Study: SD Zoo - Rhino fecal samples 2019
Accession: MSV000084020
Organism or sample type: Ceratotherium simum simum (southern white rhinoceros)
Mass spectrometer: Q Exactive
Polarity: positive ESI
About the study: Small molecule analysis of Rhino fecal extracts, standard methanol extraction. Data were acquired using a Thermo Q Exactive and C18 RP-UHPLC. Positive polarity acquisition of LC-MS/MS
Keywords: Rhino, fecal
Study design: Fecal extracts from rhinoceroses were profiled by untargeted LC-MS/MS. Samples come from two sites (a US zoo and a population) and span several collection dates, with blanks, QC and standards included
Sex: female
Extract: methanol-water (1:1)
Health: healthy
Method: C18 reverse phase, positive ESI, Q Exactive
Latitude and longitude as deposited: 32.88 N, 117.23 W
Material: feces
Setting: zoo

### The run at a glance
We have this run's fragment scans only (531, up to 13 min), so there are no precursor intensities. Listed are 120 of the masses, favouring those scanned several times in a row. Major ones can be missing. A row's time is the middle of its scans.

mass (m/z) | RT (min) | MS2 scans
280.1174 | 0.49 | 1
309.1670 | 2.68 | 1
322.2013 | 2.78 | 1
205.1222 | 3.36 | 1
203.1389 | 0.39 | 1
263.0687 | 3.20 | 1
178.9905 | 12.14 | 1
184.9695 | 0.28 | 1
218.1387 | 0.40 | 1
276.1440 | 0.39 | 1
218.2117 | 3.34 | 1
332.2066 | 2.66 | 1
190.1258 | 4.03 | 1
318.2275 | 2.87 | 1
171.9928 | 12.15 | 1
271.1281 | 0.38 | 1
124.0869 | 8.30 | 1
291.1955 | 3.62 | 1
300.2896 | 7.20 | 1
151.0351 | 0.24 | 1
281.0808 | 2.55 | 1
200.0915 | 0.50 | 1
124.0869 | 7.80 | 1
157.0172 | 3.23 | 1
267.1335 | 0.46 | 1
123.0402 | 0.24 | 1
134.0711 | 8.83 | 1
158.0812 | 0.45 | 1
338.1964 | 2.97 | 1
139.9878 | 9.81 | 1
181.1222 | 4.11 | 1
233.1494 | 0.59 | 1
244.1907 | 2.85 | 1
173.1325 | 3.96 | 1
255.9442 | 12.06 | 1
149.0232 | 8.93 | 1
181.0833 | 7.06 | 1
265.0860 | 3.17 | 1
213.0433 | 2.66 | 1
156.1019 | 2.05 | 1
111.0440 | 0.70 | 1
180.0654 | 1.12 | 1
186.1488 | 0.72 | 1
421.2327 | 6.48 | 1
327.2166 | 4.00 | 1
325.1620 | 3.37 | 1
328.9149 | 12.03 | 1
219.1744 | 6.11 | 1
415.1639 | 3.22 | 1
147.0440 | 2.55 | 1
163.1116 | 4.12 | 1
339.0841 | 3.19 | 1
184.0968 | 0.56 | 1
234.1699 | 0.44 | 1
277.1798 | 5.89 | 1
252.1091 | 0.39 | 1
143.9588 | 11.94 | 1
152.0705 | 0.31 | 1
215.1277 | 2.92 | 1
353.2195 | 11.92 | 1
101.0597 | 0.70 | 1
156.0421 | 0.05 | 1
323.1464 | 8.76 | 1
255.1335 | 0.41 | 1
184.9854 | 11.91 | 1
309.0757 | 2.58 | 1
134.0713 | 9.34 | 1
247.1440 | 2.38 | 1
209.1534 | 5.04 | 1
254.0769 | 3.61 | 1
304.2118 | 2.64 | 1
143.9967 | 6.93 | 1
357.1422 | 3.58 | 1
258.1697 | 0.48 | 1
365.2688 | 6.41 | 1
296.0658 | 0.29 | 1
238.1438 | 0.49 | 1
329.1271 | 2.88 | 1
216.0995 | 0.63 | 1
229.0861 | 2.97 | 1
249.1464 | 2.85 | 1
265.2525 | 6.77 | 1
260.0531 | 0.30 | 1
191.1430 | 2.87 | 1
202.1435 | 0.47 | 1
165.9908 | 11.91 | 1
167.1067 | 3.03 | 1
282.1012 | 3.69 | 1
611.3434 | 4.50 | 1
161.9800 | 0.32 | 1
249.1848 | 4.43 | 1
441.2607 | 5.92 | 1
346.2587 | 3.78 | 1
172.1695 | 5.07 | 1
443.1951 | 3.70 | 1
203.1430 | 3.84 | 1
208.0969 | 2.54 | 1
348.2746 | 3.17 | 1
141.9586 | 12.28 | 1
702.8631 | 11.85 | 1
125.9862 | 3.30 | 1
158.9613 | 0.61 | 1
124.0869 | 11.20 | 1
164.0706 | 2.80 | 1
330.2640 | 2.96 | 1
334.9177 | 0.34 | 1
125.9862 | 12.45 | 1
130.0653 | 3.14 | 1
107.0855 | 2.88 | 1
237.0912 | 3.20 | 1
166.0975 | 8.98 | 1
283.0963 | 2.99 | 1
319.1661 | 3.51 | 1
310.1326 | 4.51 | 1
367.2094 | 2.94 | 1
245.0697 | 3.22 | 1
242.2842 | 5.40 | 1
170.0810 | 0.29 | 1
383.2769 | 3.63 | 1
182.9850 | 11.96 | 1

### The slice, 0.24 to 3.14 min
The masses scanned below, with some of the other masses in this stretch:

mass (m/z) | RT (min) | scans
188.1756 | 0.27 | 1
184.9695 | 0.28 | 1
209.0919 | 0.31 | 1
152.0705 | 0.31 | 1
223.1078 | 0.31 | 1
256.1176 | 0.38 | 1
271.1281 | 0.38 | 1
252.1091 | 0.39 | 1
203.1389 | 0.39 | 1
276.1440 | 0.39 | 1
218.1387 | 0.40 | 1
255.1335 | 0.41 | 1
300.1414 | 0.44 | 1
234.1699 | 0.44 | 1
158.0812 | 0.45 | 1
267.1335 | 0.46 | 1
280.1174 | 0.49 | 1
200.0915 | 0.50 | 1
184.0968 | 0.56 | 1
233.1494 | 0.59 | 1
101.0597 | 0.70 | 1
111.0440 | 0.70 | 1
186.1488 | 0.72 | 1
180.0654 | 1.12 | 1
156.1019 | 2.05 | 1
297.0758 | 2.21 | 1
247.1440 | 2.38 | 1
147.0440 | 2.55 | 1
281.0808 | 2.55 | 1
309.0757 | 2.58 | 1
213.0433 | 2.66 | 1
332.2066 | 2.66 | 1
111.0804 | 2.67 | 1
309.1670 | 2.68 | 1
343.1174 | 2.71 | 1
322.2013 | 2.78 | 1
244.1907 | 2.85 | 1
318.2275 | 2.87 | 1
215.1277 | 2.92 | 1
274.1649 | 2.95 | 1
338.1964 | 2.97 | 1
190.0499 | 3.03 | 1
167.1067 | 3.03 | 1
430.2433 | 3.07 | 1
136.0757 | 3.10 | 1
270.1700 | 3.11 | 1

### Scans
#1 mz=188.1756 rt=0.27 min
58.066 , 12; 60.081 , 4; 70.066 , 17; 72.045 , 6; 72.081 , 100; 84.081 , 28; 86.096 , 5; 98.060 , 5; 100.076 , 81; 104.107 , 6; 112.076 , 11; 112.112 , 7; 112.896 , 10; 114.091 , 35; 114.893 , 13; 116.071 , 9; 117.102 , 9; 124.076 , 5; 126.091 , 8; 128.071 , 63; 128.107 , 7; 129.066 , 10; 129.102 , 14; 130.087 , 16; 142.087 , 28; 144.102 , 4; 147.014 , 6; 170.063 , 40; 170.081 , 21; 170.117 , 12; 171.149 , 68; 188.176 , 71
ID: Neutral formula C9H21N3O ([M+H]+); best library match N1-Acetylspermidine, SMILES CC(=O)NCCCNCCCCN. Belongs to Carboximidic acids and derivatives.
Annotated peaks: 58.066 C3H8N+ | 60.081 C3H10N+ | 70.066 C4H8N+ | 72.045 C3H6NO+ | 72.081 C4H10N+ from *CCCCN | 84.081 C5H10N+ | 98.060 C5H8NO+ | 100.076 C5H10NO+ from *CCCNC(C)=O | 104.107 C5H14NO+ (C4H8N2 lost) | 112.112 C7H14N+ (C2H8N2O lost) | 114.091 C6H12NO+ (C3H10N2 lost) | 117.102 C5H13N2O+ from *NCCCNC(C)=O | 129.102 C6H13N2O+ from *CNCCCNC(C)=O | 171.149 C9H19N2O+ (NH3 lost) | 188.176 precursor

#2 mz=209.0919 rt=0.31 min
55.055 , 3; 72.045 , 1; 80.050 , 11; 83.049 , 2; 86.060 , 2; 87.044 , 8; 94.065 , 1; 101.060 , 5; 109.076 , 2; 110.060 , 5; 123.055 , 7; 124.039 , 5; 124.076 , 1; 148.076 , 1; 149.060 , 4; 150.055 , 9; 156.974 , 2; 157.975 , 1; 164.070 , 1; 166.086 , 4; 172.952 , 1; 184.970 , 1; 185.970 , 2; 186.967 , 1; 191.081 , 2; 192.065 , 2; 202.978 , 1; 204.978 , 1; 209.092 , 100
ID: Composition C10H13N2O3+; not identified further.
Annotated peaks: 55.055 C4H7+ | 72.045 C3H6NO+ | 80.050 C5H6N+ | 83.049 C5H7O+ | 86.060 C4H8NO+ | 87.044 C4H7O2+ | 94.065 C6H8N+ | 101.060 C5H9O2+ | 109.076 C6H9N2+ | 110.060 C6H8NO+ (C4H5NO2 lost) | 123.055 C6H7N2O+ (C4H6O2 lost) | 124.039 C6H6NO2+ (C4H7NO lost) | 124.076 C7H10NO+ (C3H3NO2 lost) | 148.076 C9H10NO+ (CH3NO2 lost) | 149.060 C9H9O2+ (CH4N2O lost) | 150.055 C8H8NO2+ (C2H5NO lost) | 164.070 C9H10NO2+ (CH3NO lost) | 166.086 C9H12NO2+ (HNCO lost) | 191.081 C10H11N2O2+ (H2O lost) | 192.065 C10H10NO3+ (NH3 lost) | 209.092 precursor

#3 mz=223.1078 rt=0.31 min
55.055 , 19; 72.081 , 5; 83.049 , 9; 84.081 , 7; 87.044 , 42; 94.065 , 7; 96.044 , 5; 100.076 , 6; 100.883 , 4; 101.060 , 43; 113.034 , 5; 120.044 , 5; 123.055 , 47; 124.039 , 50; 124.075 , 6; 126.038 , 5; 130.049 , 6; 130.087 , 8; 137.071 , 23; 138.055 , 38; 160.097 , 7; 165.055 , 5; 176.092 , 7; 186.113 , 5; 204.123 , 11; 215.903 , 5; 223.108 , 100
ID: Composition C11H15N2O3+; not identified further.
Annotated peaks: 55.055 C4H7+ | 72.081 C4H10N+ | 83.049 C5H7O+ | 84.081 C5H10N+ | 87.044 C4H7O2+ | 94.065 C6H8N+ | 96.044 C5H6NO+ | 100.076 C5H10NO+ | 101.060 C5H9O2+ | 113.034 C4H5N2O2+ | 120.044 C7H6NO+ | 123.055 C6H7N2O+ | 124.039 C6H6NO2+ (C5H9NO lost) | 124.075 C7H10NO+ (C4H5NO2 lost) | 130.049 C5H8NO3+ (C6H7N lost) | 130.087 C6H12NO2+ (C5H3NO lost) | 137.071 C7H9N2O+ (C4H6O2 lost) | 138.055 C7H8NO2+ (C4H7NO lost) | 165.055 C9H9O3+ (C2H6N2 lost) | 223.108 precursor

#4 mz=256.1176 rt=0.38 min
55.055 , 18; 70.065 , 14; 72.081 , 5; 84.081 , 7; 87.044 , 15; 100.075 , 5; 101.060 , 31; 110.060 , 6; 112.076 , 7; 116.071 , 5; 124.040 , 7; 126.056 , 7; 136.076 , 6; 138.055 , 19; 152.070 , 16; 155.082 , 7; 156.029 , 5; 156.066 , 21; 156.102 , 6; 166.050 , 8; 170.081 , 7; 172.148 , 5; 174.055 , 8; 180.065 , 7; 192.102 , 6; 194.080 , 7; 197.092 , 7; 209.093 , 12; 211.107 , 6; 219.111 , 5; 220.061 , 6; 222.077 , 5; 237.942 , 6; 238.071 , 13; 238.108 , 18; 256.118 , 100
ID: Ion formula probably C12H18NO5+.
Annotated peaks: 55.055 C4H7+ | 70.065 C4H8N+ | 72.081 C4H10N+ | 84.081 C5H10N+ | 87.044 C4H7O2+ | 100.075 C5H10NO+ | 101.060 C5H9O2+ | 110.060 C6H8NO+ | 112.076 C6H10NO+ | 116.071 C5H10NO2+ | 124.040 C6H6NO2+ | 126.056 C6H8NO2+ | 136.076 C8H10NO+ | 138.055 C7H8NO2+ | 152.070 C8H10NO2+ | 156.029 C6H6NO4+ | 156.066 C7H10NO3+ | 156.102 C8H14NO2+ | 166.050 C8H8NO3+ (C4H10O2 lost) | 170.081 C8H12NO3+ (C4H6O2 lost) | 174.055 C10H8NO2+ | 180.065 C9H10NO3+ (C3H8O2 lost) | 192.102 C11H14NO2+ (CH2O2 + H2O lost) | 194.080 C10H12NO3+ (C2H6O2 lost) | 222.077 C11H12NO4+ | 238.108 C12H16NO4+ (H2O lost) | 256.118 precursor

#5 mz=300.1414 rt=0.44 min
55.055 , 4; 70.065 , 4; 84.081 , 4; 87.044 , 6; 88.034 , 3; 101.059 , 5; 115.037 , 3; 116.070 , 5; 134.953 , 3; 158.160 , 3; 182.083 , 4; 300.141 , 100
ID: Composition C12H23NNaO6+; not identified further. Another ion of the same compound would help confirm this.
Annotated peaks: 55.055 C4H7+ | 70.065 C4H8N+ | 84.081 C5H10N+ | 87.044 C4H7O2+ | 101.059 C5H9O2+ | 115.037 C3H8NaO3+ | 116.070 C5H10NO2+ | 300.141 precursor

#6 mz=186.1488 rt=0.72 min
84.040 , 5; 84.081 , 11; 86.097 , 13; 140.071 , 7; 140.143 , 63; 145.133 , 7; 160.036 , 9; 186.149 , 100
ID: Ion C10H20NO2+, likely [M+H]+ of C10H19NO2; structure open. Likely class: Carboxylic acids and derivatives.
Annotated peaks: 84.081 C5H10N+ | 86.097 C5H12N+ | 140.143 C9H18N+ (CH2O2 lost) | 186.149 precursor

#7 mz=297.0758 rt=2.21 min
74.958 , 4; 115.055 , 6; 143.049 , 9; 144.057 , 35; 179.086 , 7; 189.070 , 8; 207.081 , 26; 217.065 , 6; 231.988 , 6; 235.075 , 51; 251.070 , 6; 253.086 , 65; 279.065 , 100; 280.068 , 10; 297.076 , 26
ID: Ion C17H13O5+, likely [M+H]+ of C17H12O5; structure open. Likely class: Naphthalenes.
Annotated peaks: 115.055 C9H7+ | 143.049 C10H7O+ | 144.057 C10H8O+• | 179.086 C14H11+ | 189.070 C15H9+ | 207.081 C15H11O+ (C2H2O4 lost) | 217.065 C16H9O+ (CH4O4 lost) | 235.075 C16H11O2+ (CH2O3 lost) | 251.070 C16H11O3+ (CH2O2 lost) | 253.086 C16H13O3+ (CO2 lost) | 279.065 C17H11O4+ (H2O lost) | 297.076 precursor

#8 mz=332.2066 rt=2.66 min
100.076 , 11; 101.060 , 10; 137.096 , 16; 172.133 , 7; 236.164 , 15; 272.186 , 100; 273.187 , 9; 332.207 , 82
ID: Composition C16H30NO6+; not identified further.
Annotated peaks: 100.076 C5H10NO+ | 101.060 C5H9O2+ | 137.096 C9H13O+ | 172.133 C9H18NO2+ | 236.164 C14H22NO2+ | 272.186 C14H26NO4+ (C2H4O2 lost) | 332.207 precursor

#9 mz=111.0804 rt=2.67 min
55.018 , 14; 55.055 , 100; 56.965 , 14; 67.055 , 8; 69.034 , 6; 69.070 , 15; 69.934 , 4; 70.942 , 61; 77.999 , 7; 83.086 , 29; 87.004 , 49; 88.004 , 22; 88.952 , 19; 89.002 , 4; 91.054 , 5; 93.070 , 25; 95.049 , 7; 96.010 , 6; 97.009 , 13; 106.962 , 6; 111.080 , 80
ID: Composition C7H11O+; not identified further.
Annotated peaks: 55.018 C3H3O+ (C4H8 lost) | 55.055 C4H7+ (C3H4O lost) | 67.055 C5H7+ (C2H4O lost) | 69.034 C4H5O+ (C3H6 lost) | 69.070 C5H9+ (C2H2O lost) | 83.086 C6H11+ (CO lost) | 93.070 C7H9+ (H2O lost) | 95.049 C6H7O+ (CH4 lost) | 111.080 precursor

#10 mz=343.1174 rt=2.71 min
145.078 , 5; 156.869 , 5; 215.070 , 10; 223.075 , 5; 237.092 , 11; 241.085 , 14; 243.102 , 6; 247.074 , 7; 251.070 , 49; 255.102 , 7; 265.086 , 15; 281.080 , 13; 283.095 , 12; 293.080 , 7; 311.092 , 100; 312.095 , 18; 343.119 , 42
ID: Ion C19H19O6+, likely [M+H]+ of C19H18O6; structure open.
Annotated peaks: 215.070 C13H11O3+ | 223.075 C15H11O2+ | 237.092 C16H13O2+ | 241.085 C15H13O3+ | 243.102 C15H15O3+ | 251.070 C16H11O3+ (C3H8O3 lost) | 255.102 C16H15O3+ (C3H4O3 lost) | 265.086 C17H13O3+ (C2H6O3 lost) | 281.080 C17H13O4+ (C2H6O2 lost) | 293.080 C18H13O4+ | 311.092 C18H15O5+ (CH4O lost) | 343.119 precursor

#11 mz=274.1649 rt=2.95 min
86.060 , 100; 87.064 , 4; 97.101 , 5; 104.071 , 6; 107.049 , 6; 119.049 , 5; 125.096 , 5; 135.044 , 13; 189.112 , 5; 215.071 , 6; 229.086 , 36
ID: Ion C13H24NO5+, likely [M+H]+ of C13H23NO5; structure open. Likely class: Carboxylic acids and derivatives.
Ranked candidates for C13H23NO5 [M+H]+: 9-(3-carboxypropylamino)-9-oxononanoic acid, O=C(O)CCCCCCCC(=O)NCCCC(=O)O (in silico): 22% | other: 78%
Annotated peaks: 86.060 C4H8NO+ | 97.101 C7H13+ | 104.071 C4H10NO2+ | 107.049 C7H7O+ | 119.049 C8H7O+ | 125.096 C8H13O+ | 135.044 C8H7O2+ | 189.112 C9H17O4+ (C4H7NO lost)

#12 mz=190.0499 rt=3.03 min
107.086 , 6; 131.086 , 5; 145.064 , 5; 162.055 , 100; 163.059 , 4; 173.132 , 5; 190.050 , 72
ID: [M+H]+ of C10H7NO3; best candidate, uncertain: Kynurenic acid, O=C(O)c1cc(=O)c2ccccc2[nH]1. Likely class: Quinolines and derivatives.
Ranked candidates for C10H7NO3 [M+H]+: Kynurenic acid, O=C(O)c1cc(=O)c2ccccc2[nH]1: 51% | 8-hydroxy-2-quinolinecarboxylic acid, O=C(O)c1ccc2cccc(O)c2n1: 7% | other: 42%
Annotated peaks: 162.055 C9H8NO2+ (CO lost) | 190.050 precursor

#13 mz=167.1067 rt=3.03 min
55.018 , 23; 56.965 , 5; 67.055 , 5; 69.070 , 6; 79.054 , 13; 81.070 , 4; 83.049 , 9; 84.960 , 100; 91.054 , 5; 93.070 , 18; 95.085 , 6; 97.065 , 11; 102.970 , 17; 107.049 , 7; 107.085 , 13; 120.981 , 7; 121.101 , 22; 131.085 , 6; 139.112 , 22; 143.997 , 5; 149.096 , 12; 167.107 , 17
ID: Composition C10H15O2+; not identified further.
Annotated peaks: 55.018 C3H3O+ | 67.055 C5H7+ | 69.070 C5H9+ (C5H6O2 lost) | 79.054 C6H7+ (C4H8O2 lost) | 81.070 C6H9+ (C4H6O2 lost) | 83.049 C5H7O+ (C5H8O lost) | 91.054 C7H7+ (C3H8O2 lost) | 93.070 C7H9+ (C3H6O2 lost) | 95.085 C7H11+ (C3H4O2 lost) | 97.065 C6H9O+ (C4H6O lost) | 107.049 C7H7O+ (C3H8O lost) | 107.085 C8H11+ (C2H4O2 lost) | 121.101 C9H13+ (CH2O2 lost) | 131.085 C10H11+ (2 H2O lost) | 139.112 C9H15O+ (CO lost) | 149.096 C10H13O+ (H2O lost) | 167.107 precursor

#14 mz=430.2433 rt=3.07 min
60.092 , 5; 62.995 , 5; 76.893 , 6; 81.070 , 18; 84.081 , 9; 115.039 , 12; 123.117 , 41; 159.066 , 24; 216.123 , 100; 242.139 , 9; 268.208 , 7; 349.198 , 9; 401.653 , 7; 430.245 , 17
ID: [M+H]+ of C21H35NO8, probably COC(=O)CCC(=O)OCCN1C(C)(C)CC(OC(=O)CCC(=O)OC)CC1(C)C.
Ranked candidates for C21H35NO8 [M+H]+: COC(=O)CCC(=O)OCCN1C(C)(C)CC(OC(=O)CCC(=O)OC)CC1(C)C: 75% | other: 25%
Annotated peaks: 81.070 C6H9+ | 84.081 C5H10N+ tetrahydropyridinium (piperidine type) | 115.039 C5H7O3+ from *C(=O)CCC(=O)OC | 123.117 C9H15+ | 159.066 C7H11O4+ from *CCOC(=O)CCC(=O)OC | 216.123 C10H18NO4+ | 242.139 C12H20NO4+ | 430.245 precursor

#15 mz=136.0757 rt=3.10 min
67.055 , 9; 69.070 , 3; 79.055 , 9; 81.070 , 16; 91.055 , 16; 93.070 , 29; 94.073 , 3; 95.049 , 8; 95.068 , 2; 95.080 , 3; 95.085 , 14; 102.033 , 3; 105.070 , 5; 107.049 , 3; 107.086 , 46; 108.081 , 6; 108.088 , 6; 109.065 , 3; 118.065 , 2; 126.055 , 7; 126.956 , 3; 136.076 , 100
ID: Composition C8H10NO+; not identified further.
Annotated peaks: 67.055 C5H7+ (C3H3NO lost) | 69.070 C5H9+ (C3HNO lost) | 79.055 C6H7+ (C2H3NO lost) | 81.070 C6H9+ (C2HNO lost) | 91.055 C7H7+ (CH3NO lost) | 93.070 C7H9+ (HNCO lost) | 95.049 C6H7O+ (C2H3N lost) | 102.033 C7H4N+ | 107.049 C7H7O+ (CH3N lost) | 108.081 C7H10N+ (CO lost) | 109.065 C7H9O+ (HCN lost) | 118.065 C8H8N+ (H2O lost) | 136.076 precursor

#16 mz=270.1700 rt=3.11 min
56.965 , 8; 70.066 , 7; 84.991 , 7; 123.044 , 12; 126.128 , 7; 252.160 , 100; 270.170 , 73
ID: Ion C14H24NO4+, likely [M+H]+ of C14H23NO4; structure open.
Annotated peaks: 70.066 C4H8N+ | 84.991 C3HO3+ | 123.044 C7H7O2+ | 126.128 C8H16N+ | 252.160 C14H22NO3+ (H2O lost) | 270.170 precursor

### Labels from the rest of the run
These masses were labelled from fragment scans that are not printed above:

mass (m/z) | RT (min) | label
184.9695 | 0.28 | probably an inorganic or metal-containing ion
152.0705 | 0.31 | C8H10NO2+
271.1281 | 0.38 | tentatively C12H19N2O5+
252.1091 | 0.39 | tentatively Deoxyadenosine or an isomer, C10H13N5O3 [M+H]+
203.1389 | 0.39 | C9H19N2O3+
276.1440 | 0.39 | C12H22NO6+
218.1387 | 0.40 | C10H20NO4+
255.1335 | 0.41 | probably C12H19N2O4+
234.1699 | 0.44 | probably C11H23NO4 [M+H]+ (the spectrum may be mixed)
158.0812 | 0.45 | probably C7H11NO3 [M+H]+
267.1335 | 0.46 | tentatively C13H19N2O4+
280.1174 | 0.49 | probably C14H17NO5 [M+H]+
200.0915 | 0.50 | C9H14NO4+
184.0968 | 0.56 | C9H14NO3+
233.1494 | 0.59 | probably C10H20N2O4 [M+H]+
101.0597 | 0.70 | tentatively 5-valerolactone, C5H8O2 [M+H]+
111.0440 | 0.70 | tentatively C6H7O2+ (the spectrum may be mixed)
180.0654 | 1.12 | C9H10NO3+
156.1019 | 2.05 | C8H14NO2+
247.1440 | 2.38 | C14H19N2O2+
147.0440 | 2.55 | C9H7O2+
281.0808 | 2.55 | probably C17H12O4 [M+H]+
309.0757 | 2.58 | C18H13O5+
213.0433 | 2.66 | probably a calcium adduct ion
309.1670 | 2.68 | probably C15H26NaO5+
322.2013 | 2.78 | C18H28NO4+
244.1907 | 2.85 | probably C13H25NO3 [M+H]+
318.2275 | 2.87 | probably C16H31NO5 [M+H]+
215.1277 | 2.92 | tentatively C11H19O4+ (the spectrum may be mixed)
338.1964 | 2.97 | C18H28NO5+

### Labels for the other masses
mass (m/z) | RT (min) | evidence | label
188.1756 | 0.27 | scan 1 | putatively N1-Acetylspermidine, C9H21N3O [M+H]+
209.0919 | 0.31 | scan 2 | C10H13N2O3+
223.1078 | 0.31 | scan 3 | C11H15N2O3+
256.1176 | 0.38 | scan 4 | tentatively C12H18NO5+
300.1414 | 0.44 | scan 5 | probably C12H23NNaO6+
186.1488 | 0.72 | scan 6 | probably C10H19NO2 [M+H]+
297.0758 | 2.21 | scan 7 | probably C17H12O5 [M+H]+
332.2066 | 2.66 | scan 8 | C16H30NO6+
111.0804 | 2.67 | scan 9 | C7H11O+
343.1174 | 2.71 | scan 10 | probably C19H18O6 [M+H]+
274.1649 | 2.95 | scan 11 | probably C13H23NO5 [M+H]+
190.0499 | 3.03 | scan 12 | tentatively Kynurenic acid, C10H7NO3 [M+H]+
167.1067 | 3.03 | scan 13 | C10H15O2+
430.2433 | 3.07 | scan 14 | likely COC(=O)CCC(=O)OCCN1C(C)(C)CC(OC(=O)CCC(=O)OC)CC1(C)C, C21H35NO8 [M+H]+, usually a lab contaminant
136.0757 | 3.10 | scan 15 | C8H10NO+
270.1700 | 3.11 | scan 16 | probably C14H23NO4 [M+H]+